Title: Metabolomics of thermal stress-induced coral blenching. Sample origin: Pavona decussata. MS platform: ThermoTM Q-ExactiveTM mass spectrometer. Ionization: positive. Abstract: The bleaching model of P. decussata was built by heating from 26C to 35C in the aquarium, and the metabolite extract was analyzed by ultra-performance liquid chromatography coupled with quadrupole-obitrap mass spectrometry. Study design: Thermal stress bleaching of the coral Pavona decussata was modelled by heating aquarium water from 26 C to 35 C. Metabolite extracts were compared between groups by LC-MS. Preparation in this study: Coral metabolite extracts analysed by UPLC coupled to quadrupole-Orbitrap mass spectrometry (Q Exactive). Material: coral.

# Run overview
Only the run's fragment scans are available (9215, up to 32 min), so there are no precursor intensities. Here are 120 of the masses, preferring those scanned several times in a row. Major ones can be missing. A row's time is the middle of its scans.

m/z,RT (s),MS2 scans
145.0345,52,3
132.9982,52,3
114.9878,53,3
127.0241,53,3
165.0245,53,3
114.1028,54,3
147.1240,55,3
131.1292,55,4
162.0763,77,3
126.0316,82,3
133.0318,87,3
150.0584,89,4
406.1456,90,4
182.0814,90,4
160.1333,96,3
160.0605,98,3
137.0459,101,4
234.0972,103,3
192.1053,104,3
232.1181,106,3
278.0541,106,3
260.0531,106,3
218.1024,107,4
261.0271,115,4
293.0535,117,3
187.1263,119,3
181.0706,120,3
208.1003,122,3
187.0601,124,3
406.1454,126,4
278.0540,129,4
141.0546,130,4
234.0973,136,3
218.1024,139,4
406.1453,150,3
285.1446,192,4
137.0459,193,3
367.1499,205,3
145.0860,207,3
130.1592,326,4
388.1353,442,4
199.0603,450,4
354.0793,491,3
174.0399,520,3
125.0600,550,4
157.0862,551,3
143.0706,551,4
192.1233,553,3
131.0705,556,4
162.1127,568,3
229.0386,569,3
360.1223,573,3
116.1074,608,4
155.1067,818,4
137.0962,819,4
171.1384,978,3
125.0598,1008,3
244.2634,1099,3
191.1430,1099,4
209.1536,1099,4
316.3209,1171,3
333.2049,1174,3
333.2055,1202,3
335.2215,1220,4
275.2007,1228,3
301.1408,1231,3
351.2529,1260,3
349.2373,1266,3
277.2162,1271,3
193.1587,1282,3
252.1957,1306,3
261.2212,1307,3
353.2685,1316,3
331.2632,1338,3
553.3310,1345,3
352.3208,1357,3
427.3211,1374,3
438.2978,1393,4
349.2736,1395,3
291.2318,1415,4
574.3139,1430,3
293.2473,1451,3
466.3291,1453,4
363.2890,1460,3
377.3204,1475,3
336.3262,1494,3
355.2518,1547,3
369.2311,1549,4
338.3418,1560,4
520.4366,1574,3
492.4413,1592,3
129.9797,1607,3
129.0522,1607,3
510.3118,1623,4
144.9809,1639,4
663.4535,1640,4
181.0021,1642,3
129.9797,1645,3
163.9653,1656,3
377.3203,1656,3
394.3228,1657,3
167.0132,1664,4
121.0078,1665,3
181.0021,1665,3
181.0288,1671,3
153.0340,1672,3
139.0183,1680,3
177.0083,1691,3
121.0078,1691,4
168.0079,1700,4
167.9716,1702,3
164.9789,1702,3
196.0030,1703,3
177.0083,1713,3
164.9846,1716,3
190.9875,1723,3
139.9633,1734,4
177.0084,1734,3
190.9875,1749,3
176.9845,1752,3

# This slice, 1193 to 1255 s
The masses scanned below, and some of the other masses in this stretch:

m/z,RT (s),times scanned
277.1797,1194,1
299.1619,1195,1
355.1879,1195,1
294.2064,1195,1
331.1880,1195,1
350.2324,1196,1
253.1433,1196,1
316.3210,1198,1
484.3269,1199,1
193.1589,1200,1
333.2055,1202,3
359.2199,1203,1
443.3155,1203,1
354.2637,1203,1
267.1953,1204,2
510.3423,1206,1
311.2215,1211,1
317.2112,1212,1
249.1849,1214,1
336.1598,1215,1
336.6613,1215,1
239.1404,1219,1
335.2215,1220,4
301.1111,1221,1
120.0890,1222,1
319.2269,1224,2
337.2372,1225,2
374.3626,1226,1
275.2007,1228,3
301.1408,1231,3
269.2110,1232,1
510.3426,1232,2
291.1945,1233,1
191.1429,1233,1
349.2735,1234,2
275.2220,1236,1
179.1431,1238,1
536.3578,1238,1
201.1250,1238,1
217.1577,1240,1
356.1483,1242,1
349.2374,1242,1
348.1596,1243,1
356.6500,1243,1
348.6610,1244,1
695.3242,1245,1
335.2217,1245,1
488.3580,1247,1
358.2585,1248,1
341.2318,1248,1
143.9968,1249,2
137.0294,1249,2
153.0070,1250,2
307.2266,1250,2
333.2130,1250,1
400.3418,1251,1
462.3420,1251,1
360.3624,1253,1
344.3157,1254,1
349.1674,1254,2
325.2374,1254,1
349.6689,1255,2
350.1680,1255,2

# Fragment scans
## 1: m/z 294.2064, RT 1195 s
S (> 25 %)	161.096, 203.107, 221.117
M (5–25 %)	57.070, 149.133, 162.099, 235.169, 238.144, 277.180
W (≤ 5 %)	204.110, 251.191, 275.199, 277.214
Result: The ion is C17H28NO3+. (p = 1.00).
Peak assignments: 57.070 = C4H9+; 149.133 = C11H17+; 161.096 = C11H13O+; 221.117 = C13H17O3+; 235.169 = C15H23O2+; 238.144 = C13H20NO3+; 277.180 = C17H25O3+

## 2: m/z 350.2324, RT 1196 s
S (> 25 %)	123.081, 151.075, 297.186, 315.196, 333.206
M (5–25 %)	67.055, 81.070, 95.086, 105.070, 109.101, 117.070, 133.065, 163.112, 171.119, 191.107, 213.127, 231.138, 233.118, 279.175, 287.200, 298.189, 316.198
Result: Ion C20H32NO4+, likely [M+NH4]+ of C20H28O4; structure open. (p = 0.98).
Peak assignments: 67.055 = C5H7+; 81.070 = C6H9+; 95.086 = C7H11+; 105.070 = C8H9+; 109.101 = C8H13+; 117.070 = C9H9+; 123.081 = C8H11O+; 133.065 = C9H9O+; 151.075 = C9H11O2+; 163.112 = C11H15O+; 191.107 = C12H15O2+; 231.138 = C15H19O2+; 233.118 = C14H17O3+; 279.175 = C20H23O+; 287.200 = C19H27O2+; 297.186 = C20H25O2+; 315.196 = C20H27O3+; 333.206 = C20H29O4+

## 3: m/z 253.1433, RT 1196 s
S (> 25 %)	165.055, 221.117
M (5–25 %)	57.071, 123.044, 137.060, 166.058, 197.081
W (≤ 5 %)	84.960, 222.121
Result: Ion C14H21O4+, likely [M+H]+ of C14H20O4; structure open. (p = 0.98).
Peak assignments: 57.071 = C4H9+; 123.044 = C7H7O2+; 137.060 = C8H9O2+; 165.055 = C9H9O3+; 197.081 = C10H13O4+; 221.117 = C13H17O3+

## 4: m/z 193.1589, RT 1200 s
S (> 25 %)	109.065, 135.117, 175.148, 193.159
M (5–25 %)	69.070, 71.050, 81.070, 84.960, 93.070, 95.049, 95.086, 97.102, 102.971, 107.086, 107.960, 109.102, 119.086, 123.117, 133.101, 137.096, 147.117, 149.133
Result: The ion is C13H21O+. (p = 1.00).
Peak assignments: 69.070 = C5H9+; 71.050 = C4H7O+; 81.070 = C6H9+; 93.070 = C7H9+; 95.049 = C6H7O+; 95.086 = C7H11+; 97.102 = C7H13+; 107.086 = C8H11+; 109.065 = C7H9O+; 109.102 = C8H13+; 119.086 = C9H11+; 123.117 = C9H15+; 133.101 = C10H13+; 135.117 = C10H15+; 137.096 = C9H13O+; 147.117 = C11H15+; 149.133 = C11H17+; 175.148 = C13H19+; 193.159 = C13H21O+ precursor
Ranked candidates for C13H20O [M+H]+: Ionone, CC(=O)C=CC1C(C)=CCCC1(C)C (39%); pseudoionone, CC(=O)C=CC=C(C)CCC=C(C)C (10%); 7-methyl-4-propan-2-yl-1,3,3a,4,5,7a-hexahydroinden-2-one, CC1=CCC(C(C)C)C2CC(=O)CC12 (4%); something else (47%)

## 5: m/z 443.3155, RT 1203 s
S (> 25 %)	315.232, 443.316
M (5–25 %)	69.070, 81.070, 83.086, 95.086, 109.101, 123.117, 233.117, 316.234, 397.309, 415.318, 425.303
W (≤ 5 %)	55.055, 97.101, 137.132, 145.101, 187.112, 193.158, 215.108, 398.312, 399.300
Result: The ion is C28H43O4+. (p = 0.99).
Peak assignments: 69.070 = C5H9+; 81.070 = C6H9+; 83.086 = C6H11+; 95.086 = C7H11+; 109.101 = C8H13+; 123.117 = C9H15+; 215.108 = C14H15O2+; 315.232 = C21H31O2+; 443.316 = C28H43O4+ precursor

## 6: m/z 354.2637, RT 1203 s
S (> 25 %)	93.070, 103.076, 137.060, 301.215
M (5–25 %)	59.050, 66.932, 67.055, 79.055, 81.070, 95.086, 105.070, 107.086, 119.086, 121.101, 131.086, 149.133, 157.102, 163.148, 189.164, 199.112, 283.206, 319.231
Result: Ion C20H36NO4+, likely [M+NH4]+ of C20H32O4; structure open. (p = 0.93).
Peak assignments: 59.050 = C3H7O+; 67.055 = C5H7+; 79.055 = C6H7+; 81.070 = C6H9+; 93.070 = C7H9+; 95.086 = C7H11+; 103.076 = C5H11O2+; 105.070 = C8H9+; 107.086 = C8H11+; 119.086 = C9H11+; 121.101 = C9H13+; 131.086 = C10H11+; 137.060 = C8H9O2+; 149.133 = C11H17+; 157.102 = C12H13+; 163.148 = C12H19+; 189.164 = C14H21+; 283.206 = C20H27O+

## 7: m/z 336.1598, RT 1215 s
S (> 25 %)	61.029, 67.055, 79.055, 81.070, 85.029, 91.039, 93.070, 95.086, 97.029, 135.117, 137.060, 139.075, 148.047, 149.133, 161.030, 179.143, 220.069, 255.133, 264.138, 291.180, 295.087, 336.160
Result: Fragments with one fitting formula: 149.133 C11H17+, 135.117 C10H15+, 97.029 C5H5O2+, 95.086 C7H11+, 93.070 C7H9+, 91.039 C3H7O3+, 85.029 C4H5O2+, 81.070 C6H9+, 79.055 C6H7+, 67.055 C5H7+, 61.029 C2H5O2+. No confident formula. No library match.

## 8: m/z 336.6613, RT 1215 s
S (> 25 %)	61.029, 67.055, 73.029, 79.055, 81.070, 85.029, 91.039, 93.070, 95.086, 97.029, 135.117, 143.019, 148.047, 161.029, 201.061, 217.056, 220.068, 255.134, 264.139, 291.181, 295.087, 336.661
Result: Fragments with one fitting formula: 135.117 C10H15+, 97.029 C5H5O2+, 95.086 C7H11+, 93.070 C7H9+, 91.039 C3H7O3+, 85.029 C4H5O2+, 81.070 C6H9+, 79.055 C6H7+, 73.029 C3H5O2+, 67.055 C5H7+, 61.029 C2H5O2+. No confident formula. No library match.

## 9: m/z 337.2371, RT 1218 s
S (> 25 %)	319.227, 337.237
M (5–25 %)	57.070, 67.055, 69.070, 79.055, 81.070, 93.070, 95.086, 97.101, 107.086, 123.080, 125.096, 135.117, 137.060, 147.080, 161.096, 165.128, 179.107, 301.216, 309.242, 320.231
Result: Ion C20H33O4+, likely [M+H]+ of C20H32O4; structure open. (p = 0.85).
Peak assignments: 57.070 = C4H9+; 67.055 = C5H7+; 69.070 = C5H9+; 79.055 = C6H7+; 81.070 = C6H9+; 93.070 = C7H9+; 95.086 = C7H11+; 97.101 = C7H13+; 107.086 = C8H11+; 123.080 = C8H11O+; 125.096 = C8H13O+; 135.117 = C10H15+; 137.060 = C8H9O2+; 147.080 = C10H11O+; 161.096 = C11H13O+; 165.128 = C11H17O+; 179.107 = C11H15O2+; 301.216 = C20H29O2+; 319.227 = C20H31O3+; 337.237 = C20H33O4+ precursor

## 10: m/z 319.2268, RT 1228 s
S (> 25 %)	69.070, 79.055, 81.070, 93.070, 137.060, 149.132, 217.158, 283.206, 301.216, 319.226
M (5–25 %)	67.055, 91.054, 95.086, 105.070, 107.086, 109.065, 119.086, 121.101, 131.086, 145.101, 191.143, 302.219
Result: Mass differences fit H2O to 301.216, 2 H2O to 283.206. Fragments with one fitting formula: 145.101 C11H13+, 131.086 C10H11+, 121.101 C9H13+, 119.086 C9H11+, 109.065 C7H9O+, 107.086 C8H11+, 105.070 C8H9+, 95.086 C7H11+, 93.070 C7H9+, 91.054 C7H7+, 81.070 C6H9+, 79.055 C6H7+, 69.070 C5H9+, 67.055 C5H7+. Often a marker: 91.054 (benzyl or tropylium); isomers are possible. No confident formula. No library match.

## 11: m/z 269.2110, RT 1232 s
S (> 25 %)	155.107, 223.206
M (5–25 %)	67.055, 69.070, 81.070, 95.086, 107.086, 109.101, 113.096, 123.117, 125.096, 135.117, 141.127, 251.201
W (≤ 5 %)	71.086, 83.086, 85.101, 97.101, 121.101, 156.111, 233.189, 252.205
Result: The ion is C16H29O3+. (p = 0.99).
Peak assignments: 67.055 = C5H7+; 69.070 = C5H9+; 71.086 = C5H11+; 81.070 = C6H9+; 83.086 = C6H11+; 85.101 = C6H13+; 95.086 = C7H11+; 97.101 = C7H13+; 107.086 = C8H11+; 109.101 = C8H13+; 113.096 = C7H13O+; 121.101 = C9H13+; 123.117 = C9H15+; 125.096 = C8H13O+; 135.117 = C10H15+; 141.127 = C9H17O+; 155.107 = C9H15O2+; 223.206 = C15H27O+; 251.201 = C16H27O2+

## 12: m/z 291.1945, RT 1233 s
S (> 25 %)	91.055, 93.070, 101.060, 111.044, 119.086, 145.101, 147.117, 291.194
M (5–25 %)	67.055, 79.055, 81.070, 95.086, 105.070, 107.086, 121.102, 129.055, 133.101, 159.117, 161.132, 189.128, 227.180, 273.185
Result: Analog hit: FA 18:4;O | [M+H-H2O]+ | delta +15.9949 | +O. Ion formula C18H27O3+. Treat the relationship as a lead only.
Peak assignments: 67.055 = C5H7+; 79.055 = C6H7+; 81.070 = C6H9+; 91.055 = C7H7+; 93.070 = C7H9+; 95.086 = C7H11+; 105.070 = C8H9+; 107.086 = C8H11+; 111.044 = C6H7O2+; 119.086 = C9H11+; 121.102 = C9H13+; 133.101 = C10H13+; 145.101 = C11H13+; 147.117 = C11H15+; 159.117 = C12H15+; 161.132 = C12H17+; 189.128 = C13H17O+; 291.194 = C18H27O3+ precursor

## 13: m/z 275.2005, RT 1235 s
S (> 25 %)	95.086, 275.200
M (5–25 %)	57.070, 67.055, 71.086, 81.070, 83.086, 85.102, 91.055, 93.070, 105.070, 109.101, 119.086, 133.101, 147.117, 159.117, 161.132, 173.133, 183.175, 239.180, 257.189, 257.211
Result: Tentative composition C18H27O2+. (p = 0.80).
Peak assignments: 57.070 = C4H9+; 67.055 = C5H7+; 71.086 = C5H11+; 81.070 = C6H9+; 83.086 = C6H11+; 85.102 = C6H13+; 91.055 = C7H7+; 93.070 = C7H9+; 95.086 = C7H11+; 105.070 = C8H9+; 109.101 = C8H13+; 119.086 = C9H11+; 133.101 = C10H13+; 147.117 = C11H15+; 159.117 = C12H15+; 161.132 = C12H17+; 173.133 = C13H17+; 183.175 = C12H23O+; 239.180 = C18H23+; 275.200 = C18H27O2+ precursor

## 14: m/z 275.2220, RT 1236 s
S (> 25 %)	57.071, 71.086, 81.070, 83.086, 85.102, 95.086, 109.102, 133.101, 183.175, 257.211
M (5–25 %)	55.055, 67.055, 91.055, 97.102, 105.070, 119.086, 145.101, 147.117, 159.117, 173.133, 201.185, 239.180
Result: [M+H]+ of MG 12:0, C15H30O4. (p = 0.91).
Peak assignments: 55.055 = C4H7+; 57.071 = C4H9+; 67.055 = C5H7+; 71.086 = C5H11+; 81.070 = C6H9+; 83.086 = C6H11+; 85.102 = C6H13+; 91.055 = C7H7+; 95.086 = C7H11+; 97.102 = C7H13+; 105.070 = C8H9+; 109.102 = C8H13+; 119.086 = C9H11+; 133.101 = C10H13+; 145.101 = C11H13+; 147.117 = C11H15+; 159.117 = C12H15+; 173.133 = C13H17+; 183.175 = C12H23O+; 201.185 = C12H25O2+; 257.211 = C15H29O3+

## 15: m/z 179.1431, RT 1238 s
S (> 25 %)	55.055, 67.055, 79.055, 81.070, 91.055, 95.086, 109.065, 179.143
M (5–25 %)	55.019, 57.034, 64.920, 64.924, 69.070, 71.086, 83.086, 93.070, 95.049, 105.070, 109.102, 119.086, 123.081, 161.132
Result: The ion is C12H19O+. Possibly formed in the source. (p = 1.00).
Peak assignments: 55.019 = C3H3O+; 55.055 = C4H7+; 57.034 = C3H5O+; 67.055 = C5H7+; 69.070 = C5H9+; 71.086 = C5H11+; 79.055 = C6H7+; 81.070 = C6H9+; 83.086 = C6H11+; 91.055 = C7H7+; 93.070 = C7H9+; 95.049 = C6H7O+; 95.086 = C7H11+; 105.070 = C8H9+; 109.065 = C7H9O+; 109.102 = C8H13+; 119.086 = C9H11+; 123.081 = C8H11O+; 161.132 = C12H17+; 179.143 = C12H19O+ precursor

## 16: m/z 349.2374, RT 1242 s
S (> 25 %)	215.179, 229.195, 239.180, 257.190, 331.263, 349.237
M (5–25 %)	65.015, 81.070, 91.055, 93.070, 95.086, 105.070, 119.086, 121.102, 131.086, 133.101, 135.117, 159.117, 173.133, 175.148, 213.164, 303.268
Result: The ion is C21H33O4+. (p = 0.99).
Peak assignments: 81.070 = C6H9+; 91.055 = C7H7+; 93.070 = C7H9+; 95.086 = C7H11+; 105.070 = C8H9+; 119.086 = C9H11+; 121.102 = C9H13+; 131.086 = C10H11+; 133.101 = C10H13+; 135.117 = C10H15+; 159.117 = C12H15+; 173.133 = C13H17+; 175.148 = C13H19+; 213.164 = C16H21+; 215.179 = C16H23+; 229.195 = C17H25+; 239.180 = C18H23+; 257.190 = C18H25O+; 349.237 = C21H33O4+ precursor

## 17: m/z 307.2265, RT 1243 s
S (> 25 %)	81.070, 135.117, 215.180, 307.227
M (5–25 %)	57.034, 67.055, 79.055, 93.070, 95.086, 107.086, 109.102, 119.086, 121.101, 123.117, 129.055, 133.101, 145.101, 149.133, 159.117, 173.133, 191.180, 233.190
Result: The ion is C19H31O3+. (p = 1.00).
Peak assignments: 57.034 = C3H5O+; 67.055 = C5H7+; 79.055 = C6H7+; 81.070 = C6H9+; 93.070 = C7H9+; 95.086 = C7H11+; 107.086 = C8H11+; 109.102 = C8H13+; 119.086 = C9H11+; 121.101 = C9H13+; 123.117 = C9H15+; 129.055 = C6H9O3+; 133.101 = C10H13+; 135.117 = C10H15+; 145.101 = C11H13+; 149.133 = C11H17+; 159.117 = C12H15+; 173.133 = C13H17+; 191.180 = C14H23+; 215.180 = C16H23+; 233.190 = C16H25O+; 307.227 = C19H31O3+ precursor

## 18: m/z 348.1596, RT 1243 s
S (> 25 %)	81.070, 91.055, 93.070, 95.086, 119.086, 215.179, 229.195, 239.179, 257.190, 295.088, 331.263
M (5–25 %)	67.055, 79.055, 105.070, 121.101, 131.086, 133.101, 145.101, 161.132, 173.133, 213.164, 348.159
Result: Fragments with one fitting formula: 173.133 C13H17+, 161.132 C12H17+, 145.101 C11H13+, 133.101 C10H13+, 131.086 C10H11+, 121.101 C9H13+, 119.086 C9H11+, 105.070 C8H9+, 95.086 C7H11+, 93.070 C7H9+, 91.055 C7H7+, 81.070 C6H9+, 79.055 C6H7+, 67.055 C5H7+. Often a marker: 91.055 (benzyl or tropylium); isomers are possible. No confident formula. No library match.

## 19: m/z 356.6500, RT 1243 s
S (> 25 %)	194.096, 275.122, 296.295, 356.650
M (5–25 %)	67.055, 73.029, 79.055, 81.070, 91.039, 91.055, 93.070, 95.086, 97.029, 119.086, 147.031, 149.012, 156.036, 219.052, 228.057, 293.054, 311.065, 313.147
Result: Fragments with one fitting formula: 119.086 C9H11+, 97.029 C5H5O2+, 95.086 C7H11+, 93.070 C7H9+, 91.055 C7H7+, 91.039 C3H7O3+, 81.070 C6H9+, 79.055 C6H7+, 73.029 C3H5O2+, 67.055 C5H7+. No confident formula. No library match.

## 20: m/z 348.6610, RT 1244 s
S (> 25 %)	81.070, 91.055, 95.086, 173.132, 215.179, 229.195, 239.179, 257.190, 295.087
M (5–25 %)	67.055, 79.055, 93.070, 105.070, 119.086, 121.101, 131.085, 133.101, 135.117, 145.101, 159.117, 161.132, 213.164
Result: Fragments with one fitting formula: 145.101 C11H13+, 135.117 C10H15+, 133.101 C10H13+, 131.085 C10H11+, 121.101 C9H13+, 119.086 C9H11+, 105.070 C8H9+, 95.086 C7H11+, 93.070 C7H9+, 91.055 C7H7+, 81.070 C6H9+, 79.055 C6H7+, 67.055 C5H7+. Often a marker: 91.055 (benzyl or tropylium); isomers are possible. No confident formula. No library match.

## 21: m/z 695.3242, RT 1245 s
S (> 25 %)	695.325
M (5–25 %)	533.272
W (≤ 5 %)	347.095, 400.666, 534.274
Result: Tentative composition C33H52NaO14+. (p = 0.67).
Peak assignments: 347.095 = C12H20NaO10+; 533.272 = C27H42NaO9+; 695.325 = C33H52NaO14+ precursor

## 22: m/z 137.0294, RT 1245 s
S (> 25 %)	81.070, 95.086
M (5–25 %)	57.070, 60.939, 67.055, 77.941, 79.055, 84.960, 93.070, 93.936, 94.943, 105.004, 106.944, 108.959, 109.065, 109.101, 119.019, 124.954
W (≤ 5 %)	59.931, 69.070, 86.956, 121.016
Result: Mass differences fit H2O to 119.019. No confident formula. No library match.

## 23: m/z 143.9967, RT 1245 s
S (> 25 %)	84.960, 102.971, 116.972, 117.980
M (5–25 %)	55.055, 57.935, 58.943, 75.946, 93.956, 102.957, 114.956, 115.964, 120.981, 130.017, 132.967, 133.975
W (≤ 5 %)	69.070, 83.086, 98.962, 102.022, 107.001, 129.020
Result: Reads as inorganic or metal-containing ion. (p = 0.80)

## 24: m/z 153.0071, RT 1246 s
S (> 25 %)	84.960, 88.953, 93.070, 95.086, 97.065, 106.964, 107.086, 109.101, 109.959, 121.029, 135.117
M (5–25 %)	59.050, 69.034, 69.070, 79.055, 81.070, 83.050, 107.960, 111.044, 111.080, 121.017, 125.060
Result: No confident formula. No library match.

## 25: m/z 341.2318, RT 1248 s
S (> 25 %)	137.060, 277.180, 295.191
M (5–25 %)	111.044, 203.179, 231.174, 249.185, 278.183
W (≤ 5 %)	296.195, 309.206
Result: Ion C19H33O5+, likely [M+H]+ of C19H32O5; structure open. (p = 0.96).
Peak assignments: 111.044 = C6H7O2+; 137.060 = C8H9O2+; 203.179 = C15H23+; 231.174 = C16H23O+; 277.180 = C17H25O3+; 295.191 = C17H27O4+
Ranked candidates for C19H32O5 [M+H]+: COC(=O)CCCCCCCCCCC1(OC)OC(=O)C(C)=C1C (26%); CCOC(=O)CCCCCCCCCCC1(O)OC(=O)C(C)=C1C (in silico) (3%); something else (71%)

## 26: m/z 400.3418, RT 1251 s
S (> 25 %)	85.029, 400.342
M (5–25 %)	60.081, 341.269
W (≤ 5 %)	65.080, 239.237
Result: The ion is C23H46NO4+. (p = 1.00). Class: Fatty Acyls.
Peak assignments: 60.081 = C3H10N+; 85.029 = C4H5O2+; 341.269 = C20H37O4+; 400.342 = C23H46NO4+ precursor

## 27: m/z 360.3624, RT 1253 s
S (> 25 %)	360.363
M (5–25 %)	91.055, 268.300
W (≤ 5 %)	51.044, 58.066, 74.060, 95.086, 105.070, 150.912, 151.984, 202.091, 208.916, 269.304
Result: Cetalkonium, CCCCCCCCCCCCCCCC[N+](C)(C)Cc1ccccc1 or a close isomer (C25H46N, [M]+). (p = 0.93). Class: Benzene and substituted derivatives.
Peak assignments: 58.066 = C3H8N+; 91.055 = C7H7+; 95.086 = C7H11+; 105.070 = C8H9+; 360.363 = C25H46N+ precursor

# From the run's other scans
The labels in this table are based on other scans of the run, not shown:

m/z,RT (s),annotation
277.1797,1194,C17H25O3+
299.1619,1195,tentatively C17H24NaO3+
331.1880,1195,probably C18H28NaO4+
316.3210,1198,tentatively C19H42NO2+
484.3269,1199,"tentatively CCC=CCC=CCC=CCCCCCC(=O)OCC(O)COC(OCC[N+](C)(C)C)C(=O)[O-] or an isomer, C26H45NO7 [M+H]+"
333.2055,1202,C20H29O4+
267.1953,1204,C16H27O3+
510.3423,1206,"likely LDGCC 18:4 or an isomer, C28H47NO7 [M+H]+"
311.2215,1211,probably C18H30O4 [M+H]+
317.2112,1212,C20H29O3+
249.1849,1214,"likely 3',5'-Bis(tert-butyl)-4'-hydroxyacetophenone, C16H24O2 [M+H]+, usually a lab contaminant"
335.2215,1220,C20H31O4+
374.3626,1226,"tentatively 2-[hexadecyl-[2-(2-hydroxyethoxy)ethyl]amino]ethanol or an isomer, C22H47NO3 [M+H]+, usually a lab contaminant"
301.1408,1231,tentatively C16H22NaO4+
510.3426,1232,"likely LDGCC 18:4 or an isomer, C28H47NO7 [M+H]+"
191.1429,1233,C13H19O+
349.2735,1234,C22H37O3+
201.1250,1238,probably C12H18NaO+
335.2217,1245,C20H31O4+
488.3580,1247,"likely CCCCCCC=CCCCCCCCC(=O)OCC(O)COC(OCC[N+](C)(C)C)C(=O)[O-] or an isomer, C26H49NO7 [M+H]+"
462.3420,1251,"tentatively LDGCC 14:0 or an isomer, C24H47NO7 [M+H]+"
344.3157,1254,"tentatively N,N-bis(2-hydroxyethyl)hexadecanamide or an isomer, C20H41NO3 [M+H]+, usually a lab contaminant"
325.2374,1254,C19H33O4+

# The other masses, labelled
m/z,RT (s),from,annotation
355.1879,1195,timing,probably [M+Na]+ of the molecule that gives 350.2324 (C20H28O4)
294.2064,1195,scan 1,C17H28NO3+
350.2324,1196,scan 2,probably C20H28O4 [M+NH4]+
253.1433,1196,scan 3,probably C14H20O4 [M+H]+
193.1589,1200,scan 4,C13H21O+
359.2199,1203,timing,probably [M+Na]+ of the molecule that gives 354.2637 (C20H32O4)
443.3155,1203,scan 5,C28H43O4+
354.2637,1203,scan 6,probably C20H32O4 [M+NH4]+
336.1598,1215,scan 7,unknown
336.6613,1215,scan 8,unknown
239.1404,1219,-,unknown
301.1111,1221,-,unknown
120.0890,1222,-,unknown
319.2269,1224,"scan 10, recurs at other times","unknown (perhaps background, or a peak's tail)"
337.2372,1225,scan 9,probably C20H32O4 [M+H]+
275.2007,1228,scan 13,tentatively C18H27O2+
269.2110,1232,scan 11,C16H29O3+
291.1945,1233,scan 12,C18H27O3+
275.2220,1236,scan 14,"MG 12:0, C15H30O4 [M+H]+"
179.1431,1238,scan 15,C12H19O+
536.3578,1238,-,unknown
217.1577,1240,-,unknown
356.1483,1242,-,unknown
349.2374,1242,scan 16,C21H33O4+
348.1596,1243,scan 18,unknown
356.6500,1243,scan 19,unknown
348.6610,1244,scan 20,unknown
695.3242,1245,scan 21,tentatively C33H52NaO14+
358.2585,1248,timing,probably [M+NH4]+ of the molecule that gives 341.2318 (C19H32O5)
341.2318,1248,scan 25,probably C19H32O5 [M+H]+
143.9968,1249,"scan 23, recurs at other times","probably an inorganic or metal-containing ion (perhaps background, or a peak's tail)"
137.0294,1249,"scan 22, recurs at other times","unknown (perhaps background, or a peak's tail)"
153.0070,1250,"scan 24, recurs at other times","unknown (perhaps background, or a peak's tail)"
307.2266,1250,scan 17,C19H31O3+
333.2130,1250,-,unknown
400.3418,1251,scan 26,C23H46NO4+
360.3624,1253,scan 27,"Cetalkonium or an isomer, C25H46N [M]+, usually a lab contaminant"
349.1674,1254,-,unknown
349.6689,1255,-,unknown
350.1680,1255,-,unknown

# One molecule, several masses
- At 1196 s, 2 masses probably come from one molecule, C20H28O4: 350.2324 [M+NH4]+ and 355.1879 [M+Na]+.
- At 1203 s, 2 masses probably come from one molecule, C20H32O4: 354.2637 [M+NH4]+ and 359.2199 [M+Na]+.
- At 1248 s, 2 masses probably come from one molecule, C19H32O5: 341.2318 [M+H]+ and 358.2585 [M+NH4]+.